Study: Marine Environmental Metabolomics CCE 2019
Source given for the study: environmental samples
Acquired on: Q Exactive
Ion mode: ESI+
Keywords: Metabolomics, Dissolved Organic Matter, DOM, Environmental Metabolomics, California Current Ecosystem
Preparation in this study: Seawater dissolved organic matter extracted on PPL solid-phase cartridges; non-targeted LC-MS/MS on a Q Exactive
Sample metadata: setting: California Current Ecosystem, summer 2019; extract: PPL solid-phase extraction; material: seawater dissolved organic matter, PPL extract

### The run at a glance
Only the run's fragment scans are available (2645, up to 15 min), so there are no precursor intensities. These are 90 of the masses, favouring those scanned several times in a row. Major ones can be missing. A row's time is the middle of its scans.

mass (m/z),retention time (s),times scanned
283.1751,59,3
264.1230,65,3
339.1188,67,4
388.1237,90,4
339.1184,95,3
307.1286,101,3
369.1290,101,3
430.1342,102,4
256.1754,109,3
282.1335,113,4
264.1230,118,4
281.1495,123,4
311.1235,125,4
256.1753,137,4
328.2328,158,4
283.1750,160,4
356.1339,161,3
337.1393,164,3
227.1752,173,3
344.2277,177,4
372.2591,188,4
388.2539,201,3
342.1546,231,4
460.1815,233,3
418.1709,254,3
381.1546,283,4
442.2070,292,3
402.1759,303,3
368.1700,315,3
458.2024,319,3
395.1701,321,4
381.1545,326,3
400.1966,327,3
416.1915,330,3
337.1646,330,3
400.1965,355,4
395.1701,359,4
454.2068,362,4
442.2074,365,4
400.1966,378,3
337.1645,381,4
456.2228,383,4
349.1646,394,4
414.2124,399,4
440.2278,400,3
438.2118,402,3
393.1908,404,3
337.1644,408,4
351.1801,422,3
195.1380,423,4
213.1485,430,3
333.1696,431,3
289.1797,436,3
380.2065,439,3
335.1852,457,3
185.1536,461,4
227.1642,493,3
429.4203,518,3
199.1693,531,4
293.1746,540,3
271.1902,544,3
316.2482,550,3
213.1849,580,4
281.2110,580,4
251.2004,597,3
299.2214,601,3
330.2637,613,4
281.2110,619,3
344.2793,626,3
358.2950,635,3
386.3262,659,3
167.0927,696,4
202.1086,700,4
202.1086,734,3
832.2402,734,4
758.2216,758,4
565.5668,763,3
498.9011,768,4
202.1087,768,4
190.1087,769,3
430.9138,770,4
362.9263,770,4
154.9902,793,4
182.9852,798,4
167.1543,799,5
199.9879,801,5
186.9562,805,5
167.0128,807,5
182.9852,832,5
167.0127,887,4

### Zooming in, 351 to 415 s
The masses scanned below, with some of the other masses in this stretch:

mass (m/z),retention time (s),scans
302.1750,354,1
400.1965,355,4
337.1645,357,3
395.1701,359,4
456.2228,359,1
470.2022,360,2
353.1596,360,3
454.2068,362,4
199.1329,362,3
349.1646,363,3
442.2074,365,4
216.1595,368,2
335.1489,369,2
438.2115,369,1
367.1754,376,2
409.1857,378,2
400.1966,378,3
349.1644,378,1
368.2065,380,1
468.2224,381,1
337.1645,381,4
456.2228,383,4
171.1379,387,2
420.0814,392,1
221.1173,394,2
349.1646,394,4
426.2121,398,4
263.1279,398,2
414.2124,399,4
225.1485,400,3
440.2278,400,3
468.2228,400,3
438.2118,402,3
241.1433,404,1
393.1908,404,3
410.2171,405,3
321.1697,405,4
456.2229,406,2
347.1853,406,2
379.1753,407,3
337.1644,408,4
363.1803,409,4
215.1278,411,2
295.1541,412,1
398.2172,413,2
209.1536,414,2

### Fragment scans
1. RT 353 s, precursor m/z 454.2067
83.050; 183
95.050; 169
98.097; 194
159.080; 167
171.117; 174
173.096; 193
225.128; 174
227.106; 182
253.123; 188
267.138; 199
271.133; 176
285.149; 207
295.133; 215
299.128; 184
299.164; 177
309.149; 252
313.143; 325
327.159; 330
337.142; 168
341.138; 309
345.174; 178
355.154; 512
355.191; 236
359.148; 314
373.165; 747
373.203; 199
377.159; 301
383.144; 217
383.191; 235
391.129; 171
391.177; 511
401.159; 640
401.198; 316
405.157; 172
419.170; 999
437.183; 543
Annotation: Likely formula C22H28O9 ([M+NH4]+, ion C22H32NO9+).

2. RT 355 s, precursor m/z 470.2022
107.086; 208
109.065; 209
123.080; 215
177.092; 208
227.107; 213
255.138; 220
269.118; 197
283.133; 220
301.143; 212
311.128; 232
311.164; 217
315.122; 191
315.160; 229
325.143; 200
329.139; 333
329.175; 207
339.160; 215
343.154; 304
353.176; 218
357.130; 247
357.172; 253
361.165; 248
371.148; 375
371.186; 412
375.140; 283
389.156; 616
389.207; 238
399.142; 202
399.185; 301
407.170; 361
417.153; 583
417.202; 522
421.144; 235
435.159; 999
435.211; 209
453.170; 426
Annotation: Likely formula C22H28O10 ([M+NH4]+, ion C22H32NO10+).

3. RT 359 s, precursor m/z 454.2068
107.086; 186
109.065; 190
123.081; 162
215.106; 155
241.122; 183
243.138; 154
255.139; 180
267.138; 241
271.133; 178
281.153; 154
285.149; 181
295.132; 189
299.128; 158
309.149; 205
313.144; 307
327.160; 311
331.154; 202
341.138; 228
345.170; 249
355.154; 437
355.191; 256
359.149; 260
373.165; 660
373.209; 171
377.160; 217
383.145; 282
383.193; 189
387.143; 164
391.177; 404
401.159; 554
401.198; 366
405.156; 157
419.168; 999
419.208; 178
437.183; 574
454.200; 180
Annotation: Likely formula C22H28O9 ([M+NH4]+, ion C22H32NO9+). Estimated probability 0.98.
Assigned peaks: 107.086 C8H11+; 109.065 C7H9O+; 123.081 C8H11O+; 215.106 C14H15O2+; 241.122 C16H17O2+; 243.138 C16H19O2+; 255.139 C17H19O2+; 271.133 C17H19O3+; 285.149 C18H21O3+; 309.149 C20H21O3+; 313.144 C19H21O4+; 327.160 C20H23O4+; 331.154 C19H23O5+; 359.149 C20H23O6+; 373.165 C21H25O6+; 377.160 C20H25O7+ (C2H7NO2 lost); 391.177 C21H27O7+ (CH5NO2 lost); 405.156 C21H25O8+; 437.183 C22H29O9+ (NH3 lost)

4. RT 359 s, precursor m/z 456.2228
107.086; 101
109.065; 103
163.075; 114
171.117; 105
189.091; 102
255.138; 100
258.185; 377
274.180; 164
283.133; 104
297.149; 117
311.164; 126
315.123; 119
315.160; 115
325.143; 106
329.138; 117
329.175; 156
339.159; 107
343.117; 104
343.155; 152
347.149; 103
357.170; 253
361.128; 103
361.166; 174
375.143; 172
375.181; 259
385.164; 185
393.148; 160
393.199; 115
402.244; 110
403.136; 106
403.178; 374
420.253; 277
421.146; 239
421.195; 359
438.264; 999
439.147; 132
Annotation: The ion is C22H34NO9+. This scan alone may not settle the call.

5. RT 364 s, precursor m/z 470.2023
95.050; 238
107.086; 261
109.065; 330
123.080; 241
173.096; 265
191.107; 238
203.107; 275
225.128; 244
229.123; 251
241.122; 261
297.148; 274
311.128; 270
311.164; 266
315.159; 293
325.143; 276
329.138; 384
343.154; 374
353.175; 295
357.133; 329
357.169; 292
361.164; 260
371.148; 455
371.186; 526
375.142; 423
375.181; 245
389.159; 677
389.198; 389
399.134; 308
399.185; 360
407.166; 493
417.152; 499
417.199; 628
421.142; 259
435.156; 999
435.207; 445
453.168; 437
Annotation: Likely formula C22H28O10 ([M+NH4]+, ion C22H32NO10+).

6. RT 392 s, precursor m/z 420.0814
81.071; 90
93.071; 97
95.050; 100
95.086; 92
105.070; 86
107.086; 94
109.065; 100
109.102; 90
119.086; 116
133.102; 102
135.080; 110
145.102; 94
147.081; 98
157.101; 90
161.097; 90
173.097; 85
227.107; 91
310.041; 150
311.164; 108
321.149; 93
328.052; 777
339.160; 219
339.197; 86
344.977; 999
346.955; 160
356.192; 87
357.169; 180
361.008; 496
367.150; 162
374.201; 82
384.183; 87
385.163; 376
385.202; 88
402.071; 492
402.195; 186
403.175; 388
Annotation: Losses from the precursor: H2O to 402.071, C3H9N to 361.008. By mass alone: 157.101 C12H13+, 135.080 C9H11O+, 119.086 C9H11+, 109.102 C8H13+, 109.065 C7H9O+, 107.086 C8H11+, 105.070 C8H9+, 95.086 C7H11+, 95.050 C6H7O+, 93.071 C7H9+.

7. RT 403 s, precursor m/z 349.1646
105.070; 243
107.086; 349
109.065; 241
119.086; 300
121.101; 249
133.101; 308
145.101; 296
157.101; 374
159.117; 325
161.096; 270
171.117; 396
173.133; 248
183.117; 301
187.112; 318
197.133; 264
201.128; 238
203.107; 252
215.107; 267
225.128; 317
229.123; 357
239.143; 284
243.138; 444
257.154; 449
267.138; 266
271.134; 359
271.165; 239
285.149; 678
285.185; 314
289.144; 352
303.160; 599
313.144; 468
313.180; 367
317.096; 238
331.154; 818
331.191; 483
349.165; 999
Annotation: The ion is C19H25O6+. Estimated probability 1.00.
Assigned peaks: 105.070 C8H9+; 107.086 C8H11+; 109.065 C7H9O+; 119.086 C9H11+; 157.101 C12H13+; 159.117 C12H15+; 161.096 C11H13O+; 171.117 C13H15+; 173.133 C13H17+; 183.117 C14H15+; 187.112 C13H15O+; 197.133 C15H17+; 201.128 C14H17O+; 203.107 C13H15O2+; 215.107 C14H15O2+; 225.128 C16H17O+; 229.123 C15H17O2+; 239.143 C17H19O+; 243.138 C16H19O2+; 257.154 C17H21O2+ (C2H4O4 lost); 267.138 C18H19O2+; 271.134 C17H19O3+ (C2H6O3 lost); 285.149 C18H21O3+ (CH2O2 + H2O lost); 289.144 C17H21O4+ (C2H4O2 lost); 303.160 C18H23O4+ (CH2O2 lost); 313.144 C19H21O4+ (2 H2O lost); 331.154 C19H23O5+ (H2O lost); 349.165 C19H25O6+ precursor

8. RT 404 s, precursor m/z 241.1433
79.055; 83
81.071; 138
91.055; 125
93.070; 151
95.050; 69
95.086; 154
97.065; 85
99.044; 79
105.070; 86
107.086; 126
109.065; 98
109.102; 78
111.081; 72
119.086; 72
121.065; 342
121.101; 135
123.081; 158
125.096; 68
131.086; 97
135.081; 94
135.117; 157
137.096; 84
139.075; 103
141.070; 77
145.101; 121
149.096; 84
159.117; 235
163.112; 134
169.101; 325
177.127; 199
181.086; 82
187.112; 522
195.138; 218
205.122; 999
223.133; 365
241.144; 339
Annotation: Likely formula C13H20O4 ([M+H]+, ion C13H21O4+). Estimated probability 0.78.
Assigned peaks: 79.055 C6H7+; 81.071 C6H9+; 91.055 C7H7+; 93.070 C7H9+; 95.050 C6H7O+; 95.086 C7H11+; 97.065 C6H9O+; 99.044 C5H7O2+; 105.070 C8H9+; 107.086 C8H11+; 109.065 C7H9O+; 109.102 C8H13+; 111.081 C7H11O+; 119.086 C9H11+; 121.065 C8H9O+; 123.081 C8H11O+; 125.096 C8H13O+; 131.086 C10H11+; 135.081 C9H11O+; 135.117 C10H15+; 137.096 C9H13O+; 139.075 C8H11O2+; 141.070 C11H9+; 149.096 C10H13O+ (C3H8O3 lost); 159.117 C12H15+; 163.112 C11H15O+ (C2H6O3 lost); 169.101 C13H13+; 177.127 C12H17O+ (CH2O2 + H2O lost); 181.086 C10H13O3+ (C3H8O lost); 187.112 C13H15O+ (3 H2O lost); 195.138 C12H19O2+ (CH2O2 lost); 205.122 C13H17O2+ (2 H2O lost); 241.144 C13H21O4+ precursor

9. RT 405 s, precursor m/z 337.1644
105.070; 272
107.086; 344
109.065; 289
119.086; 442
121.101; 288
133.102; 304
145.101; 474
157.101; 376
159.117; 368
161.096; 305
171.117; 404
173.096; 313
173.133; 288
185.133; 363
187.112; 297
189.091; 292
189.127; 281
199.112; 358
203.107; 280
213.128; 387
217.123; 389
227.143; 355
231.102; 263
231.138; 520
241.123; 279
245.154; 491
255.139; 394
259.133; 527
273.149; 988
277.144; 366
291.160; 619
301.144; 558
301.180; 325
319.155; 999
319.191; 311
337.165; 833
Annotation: The ion is C18H25O6+. Estimated probability 1.00.
Assigned peaks: 105.070 C8H9+; 107.086 C8H11+; 109.065 C7H9O+; 119.086 C9H11+; 157.101 C12H13+; 159.117 C12H15+; 161.096 C11H13O+; 171.117 C13H15+; 173.096 C12H13O+; 173.133 C13H17+; 185.133 C14H17+; 187.112 C13H15O+; 189.091 C12H13O2+; 189.127 C13H17O+; 199.112 C14H15O+; 203.107 C13H15O2+; 213.128 C15H17O+; 217.123 C14H17O2+; 231.102 C14H15O3+; 231.138 C15H19O2+; 241.123 C16H17O2+; 245.154 C16H21O2+ (C2H4O4 lost); 255.139 C17H19O2+; 259.133 C16H19O3+ (C2H6O3 lost); 273.149 C17H21O3+ (CH2O2 + H2O lost); 277.144 C16H21O4+ (C2H4O2 lost); 291.160 C17H23O4+ (CH2O2 lost); 301.144 C18H21O4+ (2 H2O lost); 319.155 C18H23O5+ (H2O lost); 337.165 C18H25O6+ precursor

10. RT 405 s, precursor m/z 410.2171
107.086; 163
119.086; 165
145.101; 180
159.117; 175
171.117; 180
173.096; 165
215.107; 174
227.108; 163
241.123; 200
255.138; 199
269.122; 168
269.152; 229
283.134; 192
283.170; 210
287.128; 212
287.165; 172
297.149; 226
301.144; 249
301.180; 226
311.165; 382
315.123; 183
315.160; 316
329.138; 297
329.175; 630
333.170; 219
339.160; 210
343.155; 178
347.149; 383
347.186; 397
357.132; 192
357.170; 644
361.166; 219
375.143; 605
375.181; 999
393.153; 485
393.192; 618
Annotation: Likely formula C21H28O7 ([M+NH4]+, ion C21H32NO7+). Estimated probability 0.98.
Assigned peaks: 107.086 C8H11+; 119.086 C9H11+; 159.117 C12H15+; 171.117 C13H15+; 173.096 C12H13O+; 215.107 C14H15O2+; 283.134 C18H19O3+; 283.170 C19H23O2+; 287.165 C18H23O3+; 297.149 C19H21O3+; 301.144 C18H21O4+; 301.180 C19H25O3+; 311.165 C20H23O3+; 315.123 C18H19O5+; 315.160 C19H23O4+; 329.175 C20H25O4+; 333.170 C19H25O5+ (C2H7NO2 lost); 339.160 C21H23O4+; 343.155 C20H23O5+; 347.149 C19H23O6+; 347.186 C20H27O5+ (CH5NO2 lost); 357.170 C21H25O5+ (2 H2O + NH3 lost); 361.166 C20H25O6+; 375.181 C21H27O6+ (H2O + NH3 lost); 393.192 C21H29O7+ (NH3 lost)

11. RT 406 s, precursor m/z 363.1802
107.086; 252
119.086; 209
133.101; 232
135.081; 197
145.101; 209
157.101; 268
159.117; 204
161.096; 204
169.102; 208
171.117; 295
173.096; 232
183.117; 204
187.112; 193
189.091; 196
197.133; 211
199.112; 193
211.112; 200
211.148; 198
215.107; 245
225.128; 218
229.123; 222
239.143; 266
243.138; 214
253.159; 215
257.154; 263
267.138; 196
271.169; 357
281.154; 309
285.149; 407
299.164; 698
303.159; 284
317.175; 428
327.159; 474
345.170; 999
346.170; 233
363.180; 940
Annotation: The ion is C20H27O6+. Estimated probability 1.00.
Assigned peaks: 107.086 C8H11+; 119.086 C9H11+; 135.081 C9H11O+; 157.101 C12H13+; 159.117 C12H15+; 161.096 C11H13O+; 169.102 C13H13+; 171.117 C13H15+; 173.096 C12H13O+; 183.117 C14H15+; 187.112 C13H15O+; 189.091 C12H13O2+; 197.133 C15H17+; 199.112 C14H15O+; 211.112 C15H15O+; 211.148 C16H19+; 215.107 C14H15O2+; 225.128 C16H17O+; 229.123 C15H17O2+; 239.143 C17H19O+; 243.138 C16H19O2+; 253.159 C18H21O+; 257.154 C17H21O2+; 267.138 C18H19O2+; 271.169 C18H23O2+ (C2H4O4 lost); 281.154 C19H21O2+; 285.149 C18H21O3+ (C2H6O3 lost); 299.164 C19H23O3+ (CH2O2 + H2O lost); 303.159 C18H23O4+ (C2H4O2 lost); 317.175 C19H25O4+ (CH2O2 lost); 327.159 C20H23O4+ (2 H2O lost); 345.170 C20H25O5+ (H2O lost); 363.180 C20H27O6+ precursor

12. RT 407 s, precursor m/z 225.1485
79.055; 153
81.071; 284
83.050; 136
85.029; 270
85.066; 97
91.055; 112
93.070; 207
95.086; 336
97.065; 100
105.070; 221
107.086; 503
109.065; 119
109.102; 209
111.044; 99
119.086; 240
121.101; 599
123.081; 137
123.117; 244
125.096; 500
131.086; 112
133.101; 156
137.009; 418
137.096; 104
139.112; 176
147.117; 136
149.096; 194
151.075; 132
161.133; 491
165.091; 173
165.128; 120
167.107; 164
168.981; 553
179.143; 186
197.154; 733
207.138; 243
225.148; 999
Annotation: The ion is C13H21O3+. Estimated probability 0.96.
Assigned peaks: 79.055 C6H7+; 81.071 C6H9+; 83.050 C5H7O+; 85.029 C4H5O2+; 85.066 C5H9O+; 91.055 C7H7+; 93.070 C7H9+; 95.086 C7H11+; 97.065 C6H9O+; 105.070 C8H9+; 107.086 C8H11+; 109.065 C7H9O+; 109.102 C8H13+; 111.044 C6H7O2+; 119.086 C9H11+; 123.081 C8H11O+; 123.117 C9H15+; 125.096 C8H13O+; 131.086 C10H11+; 137.096 C9H13O+ (C4H8O2 lost); 139.112 C9H15O+ (C4H6O2 lost); 147.117 C11H15+ (C2H6O3 lost); 149.096 C10H13O+ (C3H8O2 lost); 151.075 C9H11O2+ (C4H10O lost); 161.133 C12H17+ (CH2O2 + H2O lost); 165.091 C10H13O2+ (C3H8O lost); 165.128 C11H17O+ (C2H4O2 lost); 167.107 C10H15O2+ (C3H6O lost); 179.143 C12H19O+ (CH2O2 lost); 197.154 C12H21O2+ (CO lost); 207.138 C13H19O2+ (H2O lost); 225.148 C13H21O3+ precursor

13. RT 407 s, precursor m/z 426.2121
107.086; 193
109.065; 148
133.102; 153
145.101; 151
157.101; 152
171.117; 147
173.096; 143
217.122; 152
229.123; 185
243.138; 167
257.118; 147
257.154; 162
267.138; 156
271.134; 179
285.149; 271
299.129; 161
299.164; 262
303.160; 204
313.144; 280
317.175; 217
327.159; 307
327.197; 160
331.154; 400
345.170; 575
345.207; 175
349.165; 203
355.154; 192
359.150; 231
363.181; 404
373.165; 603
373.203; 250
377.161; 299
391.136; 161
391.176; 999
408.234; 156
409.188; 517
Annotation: Likely formula C21H28O8 ([M+NH4]+, ion C21H32NO8+). Estimated probability 0.90.
Assigned peaks: 107.086 C8H11+; 109.065 C7H9O+; 157.101 C12H13+; 171.117 C13H15+; 173.096 C12H13O+; 217.122 C14H17O2+; 229.123 C15H17O2+; 257.154 C17H21O2+; 267.138 C18H19O2+; 285.149 C18H21O3+; 299.129 C18H19O4+; 299.164 C19H23O3+; 303.160 C18H23O4+; 313.144 C19H21O4+; 317.175 C19H25O4+; 327.159 C20H23O4+; 331.154 C19H23O5+; 345.170 C20H25O5+; 349.165 C19H25O6+ (C2H7NO2 lost); 359.150 C20H23O6+; 363.181 C20H27O6+ (CH5NO2 lost); 373.165 C21H25O6+ (2 H2O + NH3 lost); 377.161 C20H25O7+; 391.176 C21H27O7+ (H2O + NH3 lost); 409.188 C21H29O8+ (NH3 lost)

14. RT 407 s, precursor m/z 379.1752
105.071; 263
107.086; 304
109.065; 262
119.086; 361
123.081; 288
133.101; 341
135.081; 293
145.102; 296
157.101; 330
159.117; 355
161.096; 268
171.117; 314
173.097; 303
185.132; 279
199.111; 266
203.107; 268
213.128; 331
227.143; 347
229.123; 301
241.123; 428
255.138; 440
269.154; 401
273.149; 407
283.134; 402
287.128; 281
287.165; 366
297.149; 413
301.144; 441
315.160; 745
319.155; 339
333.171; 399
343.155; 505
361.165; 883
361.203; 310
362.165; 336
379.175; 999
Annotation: The ion is C20H27O7+. Estimated probability 1.00.
Assigned peaks: 105.071 C8H9+; 107.086 C8H11+; 109.065 C7H9O+; 119.086 C9H11+; 123.081 C8H11O+; 135.081 C9H11O+; 157.101 C12H13+; 159.117 C12H15+; 161.096 C11H13O+; 171.117 C13H15+; 173.097 C12H13O+; 185.132 C14H17+; 199.111 C14H15O+; 203.107 C13H15O2+; 213.128 C15H17O+; 227.143 C16H19O+; 229.123 C15H17O2+; 241.123 C16H17O2+; 255.138 C17H19O2+; 269.154 C18H21O2+; 273.149 C17H21O3+; 283.134 C18H19O3+; 287.128 C17H19O4+ (C3H8O3 lost); 287.165 C18H23O3+ (C2H4O4 lost); 297.149 C19H21O3+; 301.144 C18H21O4+ (C2H6O3 lost); 315.160 C19H23O4+ (CH2O2 + H2O lost); 319.155 C18H23O5+ (C2H4O2 lost); 333.171 C19H25O5+ (CH2O2 lost); 343.155 C20H23O5+ (2 H2O lost); 361.165 C20H25O6+ (H2O lost); 379.175 C20H27O7+ precursor

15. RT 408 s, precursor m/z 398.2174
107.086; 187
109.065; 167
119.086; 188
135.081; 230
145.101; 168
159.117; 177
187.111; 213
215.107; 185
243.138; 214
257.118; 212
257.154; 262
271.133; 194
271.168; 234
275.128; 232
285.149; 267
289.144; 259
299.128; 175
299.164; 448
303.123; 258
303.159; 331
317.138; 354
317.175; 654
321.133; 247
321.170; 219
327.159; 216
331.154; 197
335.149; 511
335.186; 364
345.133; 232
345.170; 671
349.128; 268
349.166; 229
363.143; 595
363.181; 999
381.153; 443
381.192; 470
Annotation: Likely formula C20H28O7 ([M+NH4]+, ion C20H32NO7+). Estimated probability 0.99.
Assigned peaks: 107.086 C8H11+; 109.065 C7H9O+; 119.086 C9H11+; 135.081 C9H11O+; 159.117 C12H15+; 187.111 C13H15O+; 215.107 C14H15O2+; 257.154 C17H21O2+; 271.133 C17H19O3+; 285.149 C18H21O3+; 289.144 C17H21O4+; 299.128 C18H19O4+; 299.164 C19H23O3+; 303.123 C17H19O5+; 303.159 C18H23O4+; 317.138 C18H21O5+; 317.175 C19H25O4+; 321.170 C18H25O5+ (C2H7NO2 lost); 327.159 C20H23O4+; 331.154 C19H23O5+; 335.186 C19H27O5+ (CH5NO2 lost); 345.170 C20H25O5+ (2 H2O + NH3 lost); 349.166 C19H25O6+; 363.181 C20H27O6+ (H2O + NH3 lost); 381.192 C20H29O7+ (NH3 lost)

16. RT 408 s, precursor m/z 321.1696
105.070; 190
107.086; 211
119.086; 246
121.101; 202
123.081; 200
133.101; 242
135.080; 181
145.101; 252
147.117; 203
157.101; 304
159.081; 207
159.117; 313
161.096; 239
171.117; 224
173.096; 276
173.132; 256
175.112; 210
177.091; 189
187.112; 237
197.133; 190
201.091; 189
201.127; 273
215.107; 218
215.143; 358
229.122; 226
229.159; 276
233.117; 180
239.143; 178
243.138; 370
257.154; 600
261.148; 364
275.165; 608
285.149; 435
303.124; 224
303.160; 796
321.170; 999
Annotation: The ion is C18H25O5+. Estimated probability 1.00.
Assigned peaks: 105.070 C8H9+; 107.086 C8H11+; 119.086 C9H11+; 123.081 C8H11O+; 135.080 C9H11O+; 147.117 C11H15+; 157.101 C12H13+; 159.081 C11H11O+; 159.117 C12H15+; 161.096 C11H13O+; 171.117 C13H15+; 173.096 C12H13O+; 173.132 C13H17+; 175.112 C12H15O+; 177.091 C11H13O2+; 187.112 C13H15O+; 197.133 C15H17+; 201.091 C13H13O2+; 201.127 C14H17O+; 215.107 C14H15O2+; 215.143 C15H19O+; 229.159 C16H21O+ (C2H4O4 lost); 239.143 C17H19O+; 243.138 C16H19O2+ (C2H6O3 lost); 257.154 C17H21O2+ (CH2O2 + H2O lost); 275.165 C17H23O3+ (CH2O2 lost); 285.149 C18H21O3+ (2 H2O lost); 303.160 C18H23O4+ (H2O lost); 321.170 C18H25O5+ precursor

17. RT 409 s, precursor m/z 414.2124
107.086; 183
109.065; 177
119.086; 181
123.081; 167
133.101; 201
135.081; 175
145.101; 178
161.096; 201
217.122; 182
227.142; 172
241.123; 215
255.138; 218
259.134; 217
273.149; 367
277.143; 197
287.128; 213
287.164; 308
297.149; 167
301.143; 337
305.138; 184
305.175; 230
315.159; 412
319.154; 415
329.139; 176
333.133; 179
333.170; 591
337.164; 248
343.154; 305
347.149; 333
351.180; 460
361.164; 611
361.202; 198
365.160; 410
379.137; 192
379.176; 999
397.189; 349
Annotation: Likely formula C20H28O8 ([M+NH4]+, ion C20H32NO8+). Estimated probability 0.97.
Assigned peaks: 107.086 C8H11+; 109.065 C7H9O+; 119.086 C9H11+; 123.081 C8H11O+; 135.081 C9H11O+; 161.096 C11H13O+; 217.122 C14H17O2+; 255.138 C17H19O2+; 273.149 C17H21O3+; 277.143 C16H21O4+; 287.128 C17H19O4+; 287.164 C18H23O3+; 297.149 C19H21O3+; 305.138 C17H21O5+; 305.175 C18H25O4+; 315.159 C19H23O4+; 319.154 C18H23O5+; 329.139 C19H21O5+; 333.170 C19H25O5+; 347.149 C19H23O6+; 351.180 C19H27O6+ (CH5NO2 lost); 365.160 C19H25O7+; 379.176 C20H27O7+ (H2O + NH3 lost)

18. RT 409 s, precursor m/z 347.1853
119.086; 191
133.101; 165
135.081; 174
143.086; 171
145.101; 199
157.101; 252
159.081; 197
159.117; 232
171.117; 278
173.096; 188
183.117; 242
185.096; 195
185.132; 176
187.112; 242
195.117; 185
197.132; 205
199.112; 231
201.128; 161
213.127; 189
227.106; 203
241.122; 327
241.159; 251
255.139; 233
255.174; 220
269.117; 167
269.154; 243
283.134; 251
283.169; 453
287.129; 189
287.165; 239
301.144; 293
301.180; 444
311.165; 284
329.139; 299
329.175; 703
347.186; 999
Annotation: The ion is C20H27O5+. Estimated probability 1.00.
Assigned peaks: 119.086 C9H11+; 135.081 C9H11O+; 143.086 C11H11+; 157.101 C12H13+; 159.081 C11H11O+; 159.117 C12H15+; 171.117 C13H15+; 173.096 C12H13O+; 183.117 C14H15+; 185.096 C13H13O+; 185.132 C14H17+; 187.112 C13H15O+; 195.117 C15H15+; 197.132 C15H17+; 199.112 C14H15O+; 201.128 C14H17O+; 241.122 C16H17O2+; 241.159 C17H21O+; 255.139 C17H19O2+ (C3H8O3 lost); 255.174 C18H23O+ (C2H4O4 lost); 269.117 C17H17O3+; 269.154 C18H21O2+ (C2H6O3 lost); 283.134 C18H19O3+; 283.169 C19H23O2+ (CH2O2 + H2O lost); 287.129 C17H19O4+ (C3H8O lost); 287.165 C18H23O3+ (C2H4O2 lost); 301.144 C18H21O4+ (C2H6O lost); 301.180 C19H25O3+ (CH2O2 lost); 311.165 C20H23O3+ (2 H2O lost); 329.175 C20H25O4+ (H2O lost); 347.186 C20H27O5+ precursor

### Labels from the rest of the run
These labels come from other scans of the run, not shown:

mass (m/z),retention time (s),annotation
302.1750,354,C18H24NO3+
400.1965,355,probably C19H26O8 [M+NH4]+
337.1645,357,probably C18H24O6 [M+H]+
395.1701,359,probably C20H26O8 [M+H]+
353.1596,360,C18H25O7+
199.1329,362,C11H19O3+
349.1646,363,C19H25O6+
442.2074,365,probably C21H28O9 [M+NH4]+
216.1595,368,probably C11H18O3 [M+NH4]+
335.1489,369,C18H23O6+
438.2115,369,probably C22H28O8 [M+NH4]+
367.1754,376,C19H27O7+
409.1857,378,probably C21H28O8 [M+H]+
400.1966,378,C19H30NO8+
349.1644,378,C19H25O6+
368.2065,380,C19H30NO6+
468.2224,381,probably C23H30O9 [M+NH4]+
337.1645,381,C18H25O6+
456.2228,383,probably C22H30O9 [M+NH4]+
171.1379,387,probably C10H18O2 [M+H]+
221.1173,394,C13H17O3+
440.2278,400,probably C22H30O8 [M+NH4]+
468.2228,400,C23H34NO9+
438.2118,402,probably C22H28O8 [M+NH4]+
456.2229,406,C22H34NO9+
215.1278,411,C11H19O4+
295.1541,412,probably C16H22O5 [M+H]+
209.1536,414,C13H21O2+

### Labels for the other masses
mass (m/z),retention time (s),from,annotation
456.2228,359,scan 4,probably C22H34NO9+
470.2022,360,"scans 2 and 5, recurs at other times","probably C22H28O10 [M+NH4]+ (perhaps background, or a peak's tail)"
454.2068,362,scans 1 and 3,probably C22H28O9 [M+NH4]+
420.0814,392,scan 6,unassigned
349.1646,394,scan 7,C19H25O6+
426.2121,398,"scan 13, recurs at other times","probably C21H28O8 [M+NH4]+ (perhaps background, or a peak's tail)"
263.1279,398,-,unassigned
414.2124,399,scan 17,probably C20H28O8 [M+NH4]+
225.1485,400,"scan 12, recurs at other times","C13H21O3+ (perhaps background, or a peak's tail)"
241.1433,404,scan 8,probably C13H20O4 [M+H]+
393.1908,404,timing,probably [M+H]+ of the molecule that gives 410.2171 (C21H28O7)
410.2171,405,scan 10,probably C21H28O7 [M+NH4]+
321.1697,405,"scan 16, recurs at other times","C18H25O5+ (perhaps background, or a peak's tail)"
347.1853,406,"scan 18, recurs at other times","C20H27O5+ (perhaps background, or a peak's tail)"
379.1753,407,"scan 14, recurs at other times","C20H27O7+ (perhaps background, or a peak's tail)"
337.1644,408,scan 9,C18H25O6+
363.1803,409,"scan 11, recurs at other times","C20H27O6+ (perhaps background, or a peak's tail)"
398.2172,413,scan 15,probably C20H28O7 [M+NH4]+

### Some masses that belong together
- At 405 s, 2 masses probably come from one molecule, C21H28O7: 410.2171 [M+NH4]+ and 393.1908 [M+H]+.